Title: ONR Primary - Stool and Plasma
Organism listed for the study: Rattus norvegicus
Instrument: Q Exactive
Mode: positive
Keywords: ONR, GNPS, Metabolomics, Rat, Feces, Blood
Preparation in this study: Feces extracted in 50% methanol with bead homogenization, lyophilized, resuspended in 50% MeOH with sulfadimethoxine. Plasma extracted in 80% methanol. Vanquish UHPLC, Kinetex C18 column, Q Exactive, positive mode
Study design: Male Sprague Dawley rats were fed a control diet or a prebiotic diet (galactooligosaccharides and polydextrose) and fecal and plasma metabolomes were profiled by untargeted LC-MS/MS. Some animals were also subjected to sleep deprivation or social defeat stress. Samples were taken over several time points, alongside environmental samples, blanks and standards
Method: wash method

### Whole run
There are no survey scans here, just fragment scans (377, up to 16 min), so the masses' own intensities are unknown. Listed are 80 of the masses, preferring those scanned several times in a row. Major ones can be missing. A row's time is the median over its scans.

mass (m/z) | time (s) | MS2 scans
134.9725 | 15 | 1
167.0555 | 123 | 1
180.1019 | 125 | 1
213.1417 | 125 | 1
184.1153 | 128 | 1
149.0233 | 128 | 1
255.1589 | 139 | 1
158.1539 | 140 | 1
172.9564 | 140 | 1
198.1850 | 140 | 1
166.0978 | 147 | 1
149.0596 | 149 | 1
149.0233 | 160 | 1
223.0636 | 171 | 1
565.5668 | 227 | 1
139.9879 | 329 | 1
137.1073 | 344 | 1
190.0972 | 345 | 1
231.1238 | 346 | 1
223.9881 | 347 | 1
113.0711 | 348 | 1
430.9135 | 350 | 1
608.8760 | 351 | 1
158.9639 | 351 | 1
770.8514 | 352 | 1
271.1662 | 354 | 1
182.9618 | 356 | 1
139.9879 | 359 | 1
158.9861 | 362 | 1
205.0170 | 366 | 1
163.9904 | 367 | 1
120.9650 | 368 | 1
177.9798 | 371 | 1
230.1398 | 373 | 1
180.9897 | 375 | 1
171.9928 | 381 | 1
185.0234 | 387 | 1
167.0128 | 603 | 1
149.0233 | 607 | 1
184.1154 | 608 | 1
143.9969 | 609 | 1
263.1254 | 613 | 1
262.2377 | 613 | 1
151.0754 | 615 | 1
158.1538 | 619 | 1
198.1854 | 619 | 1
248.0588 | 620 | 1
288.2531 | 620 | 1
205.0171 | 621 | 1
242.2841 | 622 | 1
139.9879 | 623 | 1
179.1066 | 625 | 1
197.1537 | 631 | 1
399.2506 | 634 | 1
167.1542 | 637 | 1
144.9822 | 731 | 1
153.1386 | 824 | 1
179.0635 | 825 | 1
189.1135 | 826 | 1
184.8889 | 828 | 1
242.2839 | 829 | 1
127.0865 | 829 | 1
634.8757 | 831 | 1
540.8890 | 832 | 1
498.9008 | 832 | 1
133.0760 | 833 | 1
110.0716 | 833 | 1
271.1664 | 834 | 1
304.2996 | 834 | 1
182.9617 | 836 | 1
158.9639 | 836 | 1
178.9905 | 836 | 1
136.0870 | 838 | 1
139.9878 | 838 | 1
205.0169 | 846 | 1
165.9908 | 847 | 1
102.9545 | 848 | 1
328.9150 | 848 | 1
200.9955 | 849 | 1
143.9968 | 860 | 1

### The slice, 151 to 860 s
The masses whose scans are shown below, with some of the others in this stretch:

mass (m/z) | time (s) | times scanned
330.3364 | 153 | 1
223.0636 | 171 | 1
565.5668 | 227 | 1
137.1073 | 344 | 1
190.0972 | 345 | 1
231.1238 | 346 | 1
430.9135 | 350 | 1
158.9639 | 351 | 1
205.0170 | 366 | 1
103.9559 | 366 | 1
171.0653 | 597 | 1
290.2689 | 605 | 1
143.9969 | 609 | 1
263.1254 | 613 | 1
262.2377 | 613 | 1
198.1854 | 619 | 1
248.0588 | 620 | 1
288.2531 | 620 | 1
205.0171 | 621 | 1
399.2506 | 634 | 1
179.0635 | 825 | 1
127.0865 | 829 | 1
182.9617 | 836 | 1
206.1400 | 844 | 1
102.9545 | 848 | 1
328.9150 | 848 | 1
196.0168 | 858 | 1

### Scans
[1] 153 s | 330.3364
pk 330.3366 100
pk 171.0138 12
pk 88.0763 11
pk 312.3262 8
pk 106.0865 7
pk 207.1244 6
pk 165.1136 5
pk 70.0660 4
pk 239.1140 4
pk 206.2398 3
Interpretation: Ion formula C20H44NO2+; adduct and structure open. (p = 1.00).
Peak assignments: 312.3262 C20H42NO+ loss of H2O; 330.3366 C20H44NO2+ precursor

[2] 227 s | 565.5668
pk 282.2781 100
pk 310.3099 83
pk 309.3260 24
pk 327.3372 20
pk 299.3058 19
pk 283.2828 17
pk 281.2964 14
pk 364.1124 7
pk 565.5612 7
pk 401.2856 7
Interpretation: C36H73N2O2+; most likely C36H72N2O2 as [M+H]+. No structure assigned. (p = 0.99). Likely class: Fatty Acyls.
Chance of each structure for C36H72N2O2 [M+H]+: N-[2-(hexadecanoylamino)ethyl]octadecanamide, CCCCCCCCCCCCCCCCCC(=O)NCCNC(=O)CCCCCCCCCCCCCCC 0.58; other 0.42
Peak assignments: 281.2964 C18H37N2+; 299.3058 C18H39N2O+; 309.3260 C20H41N2+; 310.3099 C20H40NO+; 327.3372 C20H43N2O+; 565.5612 C36H73N2O2+ precursor

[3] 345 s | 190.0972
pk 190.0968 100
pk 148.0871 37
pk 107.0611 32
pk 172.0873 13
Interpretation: C10H12N3O+; most likely C10H11N3O as [M+H]+. No structure assigned. (p = 0.89).
Peak assignments: 107.0611 C6H7N2+ loss of C4H5NO; 148.0871 C8H10N3+ loss of C2H2O; 172.0873 C10H10N3+ loss of H2O; 190.0968 C10H12N3O+ precursor

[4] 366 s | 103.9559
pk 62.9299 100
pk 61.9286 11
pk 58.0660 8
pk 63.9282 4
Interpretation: Likely inorganic or metal-containing ion. (p = 0.80)

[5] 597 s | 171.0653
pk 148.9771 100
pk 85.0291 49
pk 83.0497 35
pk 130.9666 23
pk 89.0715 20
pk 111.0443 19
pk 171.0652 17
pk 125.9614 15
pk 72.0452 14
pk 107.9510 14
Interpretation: Ion formula probably C8H11O4+. Much of the strong signal is not assigned to this ion.

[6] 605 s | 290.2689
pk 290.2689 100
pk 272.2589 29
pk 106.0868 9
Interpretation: C16H36NO3+; most likely C16H35NO3 as [M+H]+. No structure assigned. This scan alone may not settle the call. (p = 0.87).
Chance of each structure for C16H32O3 [M+NH4]+: 16-hydroxypalmitic acid, O=C(O)CCCCCCCCCCCCCCCO 0.15; other 0.85
Peak assignments: 106.0868 C4H12NO2+; 272.2589 C16H34NO2+ loss of H2O; 290.2689 C16H36NO3+ precursor

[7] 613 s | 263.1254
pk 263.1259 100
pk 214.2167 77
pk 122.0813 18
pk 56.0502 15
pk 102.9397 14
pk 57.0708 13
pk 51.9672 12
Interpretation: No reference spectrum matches. No confident formula.

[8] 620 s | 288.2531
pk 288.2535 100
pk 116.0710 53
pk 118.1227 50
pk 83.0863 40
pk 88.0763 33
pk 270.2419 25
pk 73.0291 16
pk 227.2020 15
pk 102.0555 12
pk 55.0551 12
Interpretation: C16H34NO3+; most likely C16H33NO3 as [M+H]+. No structure assigned. (p = 0.74).
Peak assignments: 55.0551 C4H7+; 73.0291 C3H5O2+; 83.0863 C6H11+; 88.0763 C4H10NO+; 102.0555 C4H8NO2+; 116.0710 C5H10NO2+; 118.1227 C6H16NO+; 288.2535 C16H34NO3+ precursor

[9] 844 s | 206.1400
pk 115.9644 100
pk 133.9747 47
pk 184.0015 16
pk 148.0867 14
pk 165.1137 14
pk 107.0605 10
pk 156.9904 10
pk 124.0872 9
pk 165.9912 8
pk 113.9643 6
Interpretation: Ion formula probably C10H16N5+. This ion alone may not settle the call. Much of the strong signal is not assigned to this ion.

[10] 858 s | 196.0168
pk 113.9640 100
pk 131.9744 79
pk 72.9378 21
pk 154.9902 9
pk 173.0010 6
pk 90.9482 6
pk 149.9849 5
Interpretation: Likely inorganic or metal-containing ion. (p = 0.80)

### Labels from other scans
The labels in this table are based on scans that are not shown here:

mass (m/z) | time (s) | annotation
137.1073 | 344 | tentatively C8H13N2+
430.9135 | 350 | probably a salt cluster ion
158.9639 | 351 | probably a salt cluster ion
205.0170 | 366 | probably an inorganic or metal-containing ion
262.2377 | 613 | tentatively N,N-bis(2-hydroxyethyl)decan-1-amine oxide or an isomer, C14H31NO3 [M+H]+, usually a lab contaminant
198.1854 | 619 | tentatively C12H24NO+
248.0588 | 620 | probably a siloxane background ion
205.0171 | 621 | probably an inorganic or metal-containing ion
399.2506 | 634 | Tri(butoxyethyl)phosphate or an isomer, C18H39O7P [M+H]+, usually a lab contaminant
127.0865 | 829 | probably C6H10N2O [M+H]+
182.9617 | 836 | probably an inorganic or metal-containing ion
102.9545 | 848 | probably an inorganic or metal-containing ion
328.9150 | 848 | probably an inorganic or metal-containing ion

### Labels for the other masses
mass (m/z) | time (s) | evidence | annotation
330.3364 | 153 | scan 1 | C20H44NO2+
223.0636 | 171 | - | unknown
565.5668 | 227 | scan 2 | probably C36H72N2O2 [M+H]+
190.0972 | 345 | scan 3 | probably C10H11N3O [M+H]+
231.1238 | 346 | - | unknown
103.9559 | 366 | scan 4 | probably an inorganic or metal-containing ion
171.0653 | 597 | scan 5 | tentatively C8H11O4+ (the spectrum may be mixed)
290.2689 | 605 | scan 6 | probably C16H35NO3 [M+H]+
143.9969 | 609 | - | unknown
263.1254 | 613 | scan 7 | unknown
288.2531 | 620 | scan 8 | probably C16H33NO3 [M+H]+
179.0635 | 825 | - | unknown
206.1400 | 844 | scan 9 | tentatively C10H16N5+ (the spectrum may be mixed)
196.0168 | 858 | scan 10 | probably an inorganic or metal-containing ion